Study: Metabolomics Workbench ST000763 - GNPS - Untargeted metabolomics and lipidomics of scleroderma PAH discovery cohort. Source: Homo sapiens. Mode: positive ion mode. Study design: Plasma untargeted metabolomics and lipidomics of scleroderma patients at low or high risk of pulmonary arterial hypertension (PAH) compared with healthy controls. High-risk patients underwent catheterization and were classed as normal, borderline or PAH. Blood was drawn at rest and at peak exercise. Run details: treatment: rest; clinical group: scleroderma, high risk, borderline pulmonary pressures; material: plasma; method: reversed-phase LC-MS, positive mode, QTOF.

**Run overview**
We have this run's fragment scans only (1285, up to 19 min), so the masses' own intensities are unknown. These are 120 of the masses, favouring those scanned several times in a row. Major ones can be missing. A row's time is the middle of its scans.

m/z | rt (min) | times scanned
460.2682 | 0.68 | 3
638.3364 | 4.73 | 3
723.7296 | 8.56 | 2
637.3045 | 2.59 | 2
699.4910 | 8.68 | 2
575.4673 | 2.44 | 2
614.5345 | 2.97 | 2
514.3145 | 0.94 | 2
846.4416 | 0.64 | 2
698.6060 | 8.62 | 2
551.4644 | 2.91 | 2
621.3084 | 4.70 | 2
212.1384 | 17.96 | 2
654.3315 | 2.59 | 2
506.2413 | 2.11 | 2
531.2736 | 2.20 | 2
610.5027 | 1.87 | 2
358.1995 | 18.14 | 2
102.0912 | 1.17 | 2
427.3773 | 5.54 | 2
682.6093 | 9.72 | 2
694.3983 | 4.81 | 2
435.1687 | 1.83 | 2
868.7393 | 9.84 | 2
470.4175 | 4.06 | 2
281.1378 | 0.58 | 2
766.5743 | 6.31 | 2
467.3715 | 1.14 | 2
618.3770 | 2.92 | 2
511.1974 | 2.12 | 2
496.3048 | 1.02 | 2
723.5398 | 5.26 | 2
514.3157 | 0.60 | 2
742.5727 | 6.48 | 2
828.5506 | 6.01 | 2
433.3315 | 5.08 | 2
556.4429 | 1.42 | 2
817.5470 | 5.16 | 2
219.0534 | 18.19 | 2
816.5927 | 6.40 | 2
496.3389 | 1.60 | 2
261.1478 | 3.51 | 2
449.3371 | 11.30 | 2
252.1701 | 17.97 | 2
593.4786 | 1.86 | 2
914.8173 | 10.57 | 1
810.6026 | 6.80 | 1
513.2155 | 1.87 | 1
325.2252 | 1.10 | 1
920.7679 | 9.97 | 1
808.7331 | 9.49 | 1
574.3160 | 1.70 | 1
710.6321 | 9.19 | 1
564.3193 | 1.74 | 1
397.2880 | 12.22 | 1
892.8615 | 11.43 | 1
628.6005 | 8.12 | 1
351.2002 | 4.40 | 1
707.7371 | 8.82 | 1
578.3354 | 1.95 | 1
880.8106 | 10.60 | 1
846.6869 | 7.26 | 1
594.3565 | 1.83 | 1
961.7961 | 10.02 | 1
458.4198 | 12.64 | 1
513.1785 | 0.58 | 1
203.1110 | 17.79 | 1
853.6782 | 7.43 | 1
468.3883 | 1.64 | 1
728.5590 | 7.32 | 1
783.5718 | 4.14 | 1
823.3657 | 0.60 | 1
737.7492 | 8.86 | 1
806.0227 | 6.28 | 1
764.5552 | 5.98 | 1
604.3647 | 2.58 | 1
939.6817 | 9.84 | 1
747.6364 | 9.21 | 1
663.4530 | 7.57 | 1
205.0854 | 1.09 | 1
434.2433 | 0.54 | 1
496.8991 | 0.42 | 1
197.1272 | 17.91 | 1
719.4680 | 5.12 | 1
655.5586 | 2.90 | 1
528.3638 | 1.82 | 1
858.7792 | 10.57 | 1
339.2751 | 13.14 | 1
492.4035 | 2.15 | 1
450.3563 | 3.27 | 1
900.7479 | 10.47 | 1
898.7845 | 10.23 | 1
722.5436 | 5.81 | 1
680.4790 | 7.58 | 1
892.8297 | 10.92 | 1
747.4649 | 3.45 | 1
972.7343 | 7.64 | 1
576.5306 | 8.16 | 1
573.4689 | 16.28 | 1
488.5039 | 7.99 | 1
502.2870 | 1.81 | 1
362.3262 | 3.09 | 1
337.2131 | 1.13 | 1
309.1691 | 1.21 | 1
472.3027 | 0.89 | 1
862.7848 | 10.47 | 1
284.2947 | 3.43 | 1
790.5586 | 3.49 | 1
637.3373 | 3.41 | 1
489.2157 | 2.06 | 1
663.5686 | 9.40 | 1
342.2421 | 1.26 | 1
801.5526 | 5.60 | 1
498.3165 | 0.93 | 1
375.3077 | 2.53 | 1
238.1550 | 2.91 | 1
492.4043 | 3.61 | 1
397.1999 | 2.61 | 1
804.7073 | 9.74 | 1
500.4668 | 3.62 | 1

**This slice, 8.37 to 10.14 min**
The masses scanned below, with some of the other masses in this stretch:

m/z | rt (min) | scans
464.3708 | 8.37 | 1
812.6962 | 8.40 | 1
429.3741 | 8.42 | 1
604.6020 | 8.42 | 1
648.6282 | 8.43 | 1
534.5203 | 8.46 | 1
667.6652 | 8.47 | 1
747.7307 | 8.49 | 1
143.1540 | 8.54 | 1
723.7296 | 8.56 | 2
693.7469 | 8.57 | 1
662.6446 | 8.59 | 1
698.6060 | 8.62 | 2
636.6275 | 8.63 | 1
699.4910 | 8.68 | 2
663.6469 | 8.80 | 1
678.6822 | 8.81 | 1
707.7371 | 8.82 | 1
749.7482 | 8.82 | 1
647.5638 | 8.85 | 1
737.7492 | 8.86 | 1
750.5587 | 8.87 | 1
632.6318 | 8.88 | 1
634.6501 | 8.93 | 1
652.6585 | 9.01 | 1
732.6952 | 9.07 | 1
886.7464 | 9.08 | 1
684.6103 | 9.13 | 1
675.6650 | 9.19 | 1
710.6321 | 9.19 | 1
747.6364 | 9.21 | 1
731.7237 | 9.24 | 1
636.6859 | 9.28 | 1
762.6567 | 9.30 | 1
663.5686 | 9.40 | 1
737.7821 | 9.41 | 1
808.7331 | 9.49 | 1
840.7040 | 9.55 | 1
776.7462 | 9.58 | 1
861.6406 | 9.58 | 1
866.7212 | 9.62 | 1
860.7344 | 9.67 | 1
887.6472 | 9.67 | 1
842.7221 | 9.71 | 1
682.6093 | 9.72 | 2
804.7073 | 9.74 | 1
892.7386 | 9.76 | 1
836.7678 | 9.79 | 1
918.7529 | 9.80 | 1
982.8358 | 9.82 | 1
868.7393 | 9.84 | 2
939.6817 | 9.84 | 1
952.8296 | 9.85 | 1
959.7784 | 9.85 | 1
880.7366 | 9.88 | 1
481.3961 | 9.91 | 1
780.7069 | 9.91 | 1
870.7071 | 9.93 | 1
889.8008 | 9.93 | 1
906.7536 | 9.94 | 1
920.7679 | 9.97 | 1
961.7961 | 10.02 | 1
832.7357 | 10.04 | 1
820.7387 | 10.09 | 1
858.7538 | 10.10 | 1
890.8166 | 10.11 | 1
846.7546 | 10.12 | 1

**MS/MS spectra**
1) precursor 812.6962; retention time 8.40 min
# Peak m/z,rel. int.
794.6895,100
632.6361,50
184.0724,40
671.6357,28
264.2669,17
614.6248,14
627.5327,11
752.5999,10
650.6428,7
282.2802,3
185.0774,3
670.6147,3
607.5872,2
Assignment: Neutral losses: H2O to 794.6895, C6H12O6 to 632.6361.

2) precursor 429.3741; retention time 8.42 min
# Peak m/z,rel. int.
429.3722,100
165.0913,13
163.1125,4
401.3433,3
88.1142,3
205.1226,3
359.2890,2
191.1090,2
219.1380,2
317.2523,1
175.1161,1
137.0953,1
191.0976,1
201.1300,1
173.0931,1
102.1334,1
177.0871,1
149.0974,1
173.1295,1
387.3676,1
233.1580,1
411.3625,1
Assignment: Tentative composition C29H49O2+.
Assigned peaks: 137.0953: C9H13O+ | 163.1125: C11H15O+ | 165.0913: C10H13O2+ | 205.1226: C13H17O2+ | 219.1380: C14H19O2+ | 401.3433: C27H45O2+ (loss of C2H4) | 411.3625: C29H47O+ (loss of H2O) | 429.3722: C29H49O2+ (precursor)

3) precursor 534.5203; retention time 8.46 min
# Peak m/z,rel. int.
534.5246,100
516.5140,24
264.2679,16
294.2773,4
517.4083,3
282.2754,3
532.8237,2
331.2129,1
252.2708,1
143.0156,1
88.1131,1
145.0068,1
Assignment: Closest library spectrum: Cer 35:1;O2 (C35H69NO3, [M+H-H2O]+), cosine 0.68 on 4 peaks; too weak to name it.

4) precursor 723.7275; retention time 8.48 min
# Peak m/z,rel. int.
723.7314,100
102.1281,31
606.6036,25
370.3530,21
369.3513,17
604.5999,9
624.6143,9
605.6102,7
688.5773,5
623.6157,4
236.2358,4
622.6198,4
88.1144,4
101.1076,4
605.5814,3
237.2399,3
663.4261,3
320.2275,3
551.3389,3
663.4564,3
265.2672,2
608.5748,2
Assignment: Fragments with one fitting formula: 102.1281 C6H16N+, 101.1076 C5H13N2+.

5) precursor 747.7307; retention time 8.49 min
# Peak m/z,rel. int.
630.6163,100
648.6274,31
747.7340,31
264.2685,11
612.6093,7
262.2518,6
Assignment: A weak lead: Cer 48:3;O2, C48H91NO3, [M+NH4]+.
Assigned peaks: 262.2518: C18H32N+ | 264.2685: C18H34N+ | 630.6163: C42H80NO2+ | 648.6274: C42H82NO3+ (loss of C6H13N) | 747.7340: C48H95N2O3+ (precursor)

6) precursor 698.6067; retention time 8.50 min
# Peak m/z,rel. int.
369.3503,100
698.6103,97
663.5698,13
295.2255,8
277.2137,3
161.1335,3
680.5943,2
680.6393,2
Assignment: C45H80NO4+; most likely C45H76O4 as [M+NH4]+. No structure assigned.
Assigned peaks: 295.2255: C18H31O3+ | 369.3503: C27H45+ | 663.5698: C45H75O3+ (loss of H2O + NH3) | 698.6103: C45H80NO4+ (precursor)

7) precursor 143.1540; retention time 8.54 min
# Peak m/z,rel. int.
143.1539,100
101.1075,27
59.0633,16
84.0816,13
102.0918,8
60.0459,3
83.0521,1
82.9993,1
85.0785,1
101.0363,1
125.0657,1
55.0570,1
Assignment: C8H19N2+; most likely C8H18N2 as [M+H]+. No structure assigned.
Chance of each structure for C8H18N2 [M+H]+: N,N'-di(propan-2-yl)ethene-1,2-diamine, CC(C)NC=CNC(C)C, p=0.06 | N,N'-di(propan-2-yl)ethanimidamide, CC(=NC(C)C)NC(C)C, p=0.06 | other, p=0.88
Assigned peaks: 84.0816: C5H10N+ (loss of C3H9N) | 101.1075: C5H13N2+ (loss of C3H6) | 143.1539: C8H19N2+ (precursor)

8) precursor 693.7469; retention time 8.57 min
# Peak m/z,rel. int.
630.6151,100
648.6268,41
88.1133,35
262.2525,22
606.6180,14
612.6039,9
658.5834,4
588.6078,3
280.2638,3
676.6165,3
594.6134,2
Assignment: Likely inorganic or metal-containing ion.

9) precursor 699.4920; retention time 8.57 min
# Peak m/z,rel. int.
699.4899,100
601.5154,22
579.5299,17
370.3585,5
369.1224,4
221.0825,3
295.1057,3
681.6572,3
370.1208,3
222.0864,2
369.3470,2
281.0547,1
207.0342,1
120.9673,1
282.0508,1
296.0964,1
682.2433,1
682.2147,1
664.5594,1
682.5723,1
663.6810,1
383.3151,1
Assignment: Lipid PA 34:0 (C37H73O8P, [M+Na]+); chains and positions are not fixed.
Assigned peaks: 579.5299: C35H72NaO4+ | 601.5154: C37H70NaO4+ (loss of H3PO4) | 699.4899: C37H73NaO8P+ (precursor)

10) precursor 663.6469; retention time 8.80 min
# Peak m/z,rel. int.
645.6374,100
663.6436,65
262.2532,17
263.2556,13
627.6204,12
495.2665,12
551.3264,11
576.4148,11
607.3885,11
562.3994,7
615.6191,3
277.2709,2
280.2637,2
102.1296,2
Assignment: Ranked ion formulas (unconfirmed): C47H83O+, score 0.16. Neutral losses: H2O to 645.6374.

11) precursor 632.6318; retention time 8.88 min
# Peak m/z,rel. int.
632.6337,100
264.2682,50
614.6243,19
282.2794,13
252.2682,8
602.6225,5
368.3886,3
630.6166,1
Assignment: Composition C42H82NO2+; not identified further. Class: Sphingolipids.
Assigned peaks: 252.2682: C17H34N+ | 264.2682: C18H34N+ | 282.2794: C18H36NO+ | 368.3886: C24H50NO+ | 602.6225: C41H80NO+ (loss of CH2O) | 614.6243: C42H80NO+ (loss of H2O) | 632.6337: C42H82NO2+ (precursor)

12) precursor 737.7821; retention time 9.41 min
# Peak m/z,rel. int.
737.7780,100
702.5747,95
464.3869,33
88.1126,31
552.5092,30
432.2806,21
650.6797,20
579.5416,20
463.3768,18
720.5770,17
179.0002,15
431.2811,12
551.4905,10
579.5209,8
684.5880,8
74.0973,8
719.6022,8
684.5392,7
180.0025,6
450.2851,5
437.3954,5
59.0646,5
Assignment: Fragments with one fitting formula: 88.1126 C5H14N+, 74.0973 C4H12N+.

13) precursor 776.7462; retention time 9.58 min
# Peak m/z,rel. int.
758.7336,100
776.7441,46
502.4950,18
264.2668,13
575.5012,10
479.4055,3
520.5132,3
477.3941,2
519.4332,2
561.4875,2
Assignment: Tentative composition C50H98NO4+. A better scan would help confirm this.

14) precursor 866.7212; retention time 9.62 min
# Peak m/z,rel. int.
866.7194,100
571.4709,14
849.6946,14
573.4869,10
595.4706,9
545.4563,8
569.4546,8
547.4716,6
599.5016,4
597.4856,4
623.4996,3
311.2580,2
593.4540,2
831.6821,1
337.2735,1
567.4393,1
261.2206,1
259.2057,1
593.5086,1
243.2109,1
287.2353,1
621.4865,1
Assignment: Level 3: TG 52:7 | C55H92O6 | [M+NH4]+.
Assigned peaks: 243.2109: C18H27+ | 259.2057: C18H27O+ | 261.2206: C18H29O+ | 287.2353: C20H31O+ | 311.2580: C19H35O3+ | 337.2735: C21H37O3+ | 545.4563: C35H61O4+ | 547.4716: C35H63O4+ | 567.4393: C37H59O4+ | 569.4546: C37H61O4+ | 571.4709: C37H63O4+ | 573.4869: C37H65O4+ | 593.4540: C39H61O4+ | 595.4706: C39H63O4+ | 597.4856: C39H65O4+ | 599.5016: C39H67O4+ | 621.4865: C41H65O4+ | 831.6821: C55H91O5+ (loss of H2O + NH3) | 849.6946: C55H93O6+ (loss of NH3) | 866.7194: C55H96NO6+ (precursor)

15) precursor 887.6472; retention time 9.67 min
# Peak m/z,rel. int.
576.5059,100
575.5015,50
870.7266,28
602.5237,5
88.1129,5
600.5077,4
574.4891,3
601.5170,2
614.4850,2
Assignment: Appears at about the same time as scan 14, and together they fit one molecule, C55H92O6, as [M+NH4]+ there and [M+K]+ here. That would make the ion C55H92KO6+.
Assigned peaks: 575.5015: C37H67O4+ | 576.5059: C39H69K+•

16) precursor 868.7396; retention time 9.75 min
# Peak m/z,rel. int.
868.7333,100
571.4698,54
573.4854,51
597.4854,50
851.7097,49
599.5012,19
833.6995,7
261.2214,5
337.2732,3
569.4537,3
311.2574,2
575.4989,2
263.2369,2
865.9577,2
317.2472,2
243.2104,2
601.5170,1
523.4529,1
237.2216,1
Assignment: [M+NH4]+ of TG 52:6, C55H94O6 (rule-based lipid annotation).
Assigned peaks: 261.2214: C18H29O+ | 311.2574: C19H35O3+ | 337.2732: C21H37O3+ | 569.4537: C37H61O4+ | 571.4698: C37H63O4+ | 573.4854: C37H65O4+ | 597.4854: C39H65O4+ | 599.5012: C39H67O4+ | 833.6995: C55H93O5+ (loss of H2O + NH3) | 851.7097: C55H95O6+ (loss of NH3) | 868.7333: C55H98NO6+ (precursor)

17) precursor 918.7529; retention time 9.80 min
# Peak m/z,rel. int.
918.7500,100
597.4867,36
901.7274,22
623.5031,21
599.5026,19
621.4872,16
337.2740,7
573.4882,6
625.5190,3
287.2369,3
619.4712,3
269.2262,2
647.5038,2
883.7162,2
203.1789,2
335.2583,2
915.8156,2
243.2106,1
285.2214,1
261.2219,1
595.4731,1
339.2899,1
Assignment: triacylglycerol; TG 56:9; C59H96O6; [M+NH4]+.
Assigned peaks: 203.1789: C15H23+ | 243.2106: C18H27+ | 269.2262: C20H29+ | 287.2369: C20H31O+ | 335.2583: C21H35O3+ | 337.2740: C21H37O3+ | 573.4882: C37H65O4+ | 597.4867: C39H65O4+ | 599.5026: C39H67O4+ | 619.4712: C41H63O4+ | 621.4872: C41H65O4+ | 623.5031: C41H67O4+ | 625.5190: C41H69O4+ | 647.5038: C43H67O4+ | 883.7162: C59H95O5+ (loss of H2O + NH3) | 901.7274: C59H97O6+ (loss of NH3) | 918.7500: C59H100NO6+ (precursor)

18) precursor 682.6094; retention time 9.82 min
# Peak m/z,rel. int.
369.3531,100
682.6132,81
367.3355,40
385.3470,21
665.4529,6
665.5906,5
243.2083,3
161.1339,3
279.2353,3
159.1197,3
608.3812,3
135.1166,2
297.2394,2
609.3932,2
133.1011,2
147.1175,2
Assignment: Lipid CE 18:2;O (C45H76O3, [M+NH4]+); chains and positions are not fixed.
Assigned peaks: 367.3355: C27H43+ | 369.3531: C27H45+ | 385.3470: C27H45O+ | 665.5906: C45H77O3+ (loss of NH3) | 682.6132: C45H80NO3+ (precursor)

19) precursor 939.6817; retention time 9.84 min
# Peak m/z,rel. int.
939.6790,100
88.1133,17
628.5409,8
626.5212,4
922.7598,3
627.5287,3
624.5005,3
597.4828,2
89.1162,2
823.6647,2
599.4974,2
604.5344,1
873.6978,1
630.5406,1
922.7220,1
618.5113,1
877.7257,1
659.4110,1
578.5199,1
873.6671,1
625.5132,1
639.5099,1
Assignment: Comes out with scan 17, and together they fit one molecule, C59H96O6, as [M+NH4]+ there and [M+K]+ here. So this ion is probably C59H96KO6+.
Assigned peaks: 599.4974: C41H68K+ | 624.5005: C43H69K+• | 625.5132: C43H70K+ | 626.5212: C43H71K+• | 627.5287: C43H72K+ | 628.5409: C41H72O4+• | 639.5099: C40H72KO3+ | 659.4110: C40H60KO5+ | 823.6647: C56H87O4+ | 873.6978: C57H93O6+ (loss of C2H3K) | 939.6790: C59H96KO6+ (precursor)

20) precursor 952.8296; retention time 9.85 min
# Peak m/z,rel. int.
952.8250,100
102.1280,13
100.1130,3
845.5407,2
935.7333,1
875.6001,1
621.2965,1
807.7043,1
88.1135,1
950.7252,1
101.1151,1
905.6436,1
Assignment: Fragments with one fitting formula: 102.1280 C6H16N+, 100.1130 C6H14N+.

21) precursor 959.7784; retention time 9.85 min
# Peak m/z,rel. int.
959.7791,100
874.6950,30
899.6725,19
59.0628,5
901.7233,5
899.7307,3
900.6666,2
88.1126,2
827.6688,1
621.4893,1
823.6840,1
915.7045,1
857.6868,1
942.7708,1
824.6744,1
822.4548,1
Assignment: Tentative composition C61H103N2O6+. Another ion of the same compound would help confirm this.
Assigned peaks: 88.1126: C5H14N+ | 874.6950: C56H92NO6+ (loss of C5H11N) | 901.7233: C59H97O6+ (loss of C2H6N2) | 959.7791: C61H103N2O6+ (precursor)

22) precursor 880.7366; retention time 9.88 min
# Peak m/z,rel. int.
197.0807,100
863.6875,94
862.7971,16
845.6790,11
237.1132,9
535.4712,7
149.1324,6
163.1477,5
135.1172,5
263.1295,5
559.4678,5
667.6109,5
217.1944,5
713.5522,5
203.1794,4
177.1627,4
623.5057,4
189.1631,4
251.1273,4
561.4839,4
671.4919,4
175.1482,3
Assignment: Composition C56H98NO6+; not identified further. A better scan would help confirm this.

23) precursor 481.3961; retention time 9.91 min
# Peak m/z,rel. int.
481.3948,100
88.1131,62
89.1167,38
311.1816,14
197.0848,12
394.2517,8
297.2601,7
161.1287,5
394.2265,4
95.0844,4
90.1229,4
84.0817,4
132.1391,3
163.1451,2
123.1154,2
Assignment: Fragments with one fitting formula: 132.1391 C7H18NO+, 88.1131 C5H14N+, 84.0817 C5H10N+.

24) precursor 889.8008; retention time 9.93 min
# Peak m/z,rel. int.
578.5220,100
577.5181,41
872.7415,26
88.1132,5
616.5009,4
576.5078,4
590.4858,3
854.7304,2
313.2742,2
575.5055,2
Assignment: Tentative composition C56H106NO6+. The selected precursor is its M+1 isotope peak.

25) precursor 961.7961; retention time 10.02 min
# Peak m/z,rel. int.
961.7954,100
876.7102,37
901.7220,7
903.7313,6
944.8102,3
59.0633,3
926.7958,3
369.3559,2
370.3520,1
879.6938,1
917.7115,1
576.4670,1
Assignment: Tentative composition C61H105N2O6+. Another ion of the same compound would help confirm this.
Assigned peaks: 876.7102: C56H94NO6+ (loss of C5H11N) | 903.7313: C58H97NO6+• | 961.7954: C61H105N2O6+ (precursor)

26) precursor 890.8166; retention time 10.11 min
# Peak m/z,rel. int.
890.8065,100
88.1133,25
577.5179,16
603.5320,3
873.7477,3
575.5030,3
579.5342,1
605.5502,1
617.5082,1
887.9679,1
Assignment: Composition C56H108NO6+; not identified further.

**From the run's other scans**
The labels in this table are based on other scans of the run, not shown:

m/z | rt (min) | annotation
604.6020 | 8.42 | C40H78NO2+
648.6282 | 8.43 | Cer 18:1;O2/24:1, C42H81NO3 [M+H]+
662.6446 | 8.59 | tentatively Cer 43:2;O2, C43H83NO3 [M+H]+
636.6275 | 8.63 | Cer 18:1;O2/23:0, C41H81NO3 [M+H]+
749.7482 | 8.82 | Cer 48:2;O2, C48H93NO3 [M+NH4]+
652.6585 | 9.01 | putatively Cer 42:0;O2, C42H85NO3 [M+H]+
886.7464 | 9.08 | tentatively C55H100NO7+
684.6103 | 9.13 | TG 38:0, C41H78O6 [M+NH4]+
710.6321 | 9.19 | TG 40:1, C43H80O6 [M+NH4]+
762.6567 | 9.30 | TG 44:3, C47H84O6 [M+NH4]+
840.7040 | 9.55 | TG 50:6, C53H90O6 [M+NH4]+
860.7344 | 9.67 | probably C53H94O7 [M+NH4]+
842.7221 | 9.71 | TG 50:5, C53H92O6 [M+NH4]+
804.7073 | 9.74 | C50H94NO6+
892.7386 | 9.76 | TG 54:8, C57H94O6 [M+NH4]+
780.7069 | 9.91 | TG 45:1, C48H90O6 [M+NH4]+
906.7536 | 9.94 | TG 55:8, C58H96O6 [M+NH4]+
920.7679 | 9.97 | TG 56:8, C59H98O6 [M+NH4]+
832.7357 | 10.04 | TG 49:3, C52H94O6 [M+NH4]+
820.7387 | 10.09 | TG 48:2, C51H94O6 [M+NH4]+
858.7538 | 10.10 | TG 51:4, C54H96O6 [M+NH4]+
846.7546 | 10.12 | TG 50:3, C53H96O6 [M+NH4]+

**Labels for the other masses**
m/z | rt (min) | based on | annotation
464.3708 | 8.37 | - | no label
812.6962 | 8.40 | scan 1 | no label
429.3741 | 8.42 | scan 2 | tentatively C29H49O2+
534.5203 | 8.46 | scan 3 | no label
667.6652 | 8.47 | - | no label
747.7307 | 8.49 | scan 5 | tentatively Cer 48:3;O2, C48H91NO3 [M+NH4]+
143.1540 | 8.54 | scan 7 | probably C8H18N2 [M+H]+
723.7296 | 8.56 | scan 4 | no label
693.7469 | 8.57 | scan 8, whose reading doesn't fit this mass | no label
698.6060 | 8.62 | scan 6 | probably C45H76O4 [M+NH4]+
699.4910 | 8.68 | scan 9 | PA 34:0, C37H73O8P [M+Na]+
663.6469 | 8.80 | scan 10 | no label
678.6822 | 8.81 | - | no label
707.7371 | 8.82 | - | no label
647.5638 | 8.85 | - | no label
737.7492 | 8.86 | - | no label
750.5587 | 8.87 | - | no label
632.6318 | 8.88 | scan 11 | C42H82NO2+
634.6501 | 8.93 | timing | probably [M+H-H2O]+ of the molecule that gives 652.6585 (putatively Cer 42:0;O2)
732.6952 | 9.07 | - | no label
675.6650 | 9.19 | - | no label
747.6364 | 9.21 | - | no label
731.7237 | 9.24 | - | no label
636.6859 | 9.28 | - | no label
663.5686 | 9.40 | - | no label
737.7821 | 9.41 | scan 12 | no label
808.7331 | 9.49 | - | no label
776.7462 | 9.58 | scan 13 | tentatively C50H98NO4+
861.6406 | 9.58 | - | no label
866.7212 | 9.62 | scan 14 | TG 52:7, C55H92O6 [M+NH4]+
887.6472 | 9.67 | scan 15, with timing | probably [M+K]+ of the molecule that gives 866.7212 (TG 52:7)
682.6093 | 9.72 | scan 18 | CE 18:2;O, C45H76O3 [M+NH4]+
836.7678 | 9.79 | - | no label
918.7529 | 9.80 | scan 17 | TG 56:9, C59H96O6 [M+NH4]+
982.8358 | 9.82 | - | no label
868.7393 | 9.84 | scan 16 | TG 52:6, C55H94O6 [M+NH4]+
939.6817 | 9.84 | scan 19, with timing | probably [M+K]+ of the molecule that gives 918.7529 (TG 56:9)
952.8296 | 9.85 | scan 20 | no label
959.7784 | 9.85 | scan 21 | tentatively C61H103N2O6+
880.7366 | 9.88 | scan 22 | probably C56H98NO6+
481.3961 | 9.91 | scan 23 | no label
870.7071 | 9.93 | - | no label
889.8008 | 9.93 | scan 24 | perhaps an isotope peak of C56H106NO6+
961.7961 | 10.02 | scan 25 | tentatively C61H105N2O6+
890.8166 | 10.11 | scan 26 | probably C56H108NO6+

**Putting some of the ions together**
- At 9.01 min, 2 masses probably come from one molecule, putatively Cer 42:0;O2 (C42H85NO3): 652.6585 [M+H]+ and 634.6501 [M+H-H2O]+.
- At 9.62 min, 2 masses probably come from one molecule, TG 52:7 (C55H92O6): 866.7212 [M+NH4]+ and 887.6472 [M+K]+.
- At 9.80 min, 2 masses probably come from one molecule, TG 56:9 (C59H96O6): 918.7529 [M+NH4]+ and 939.6817 [M+K]+.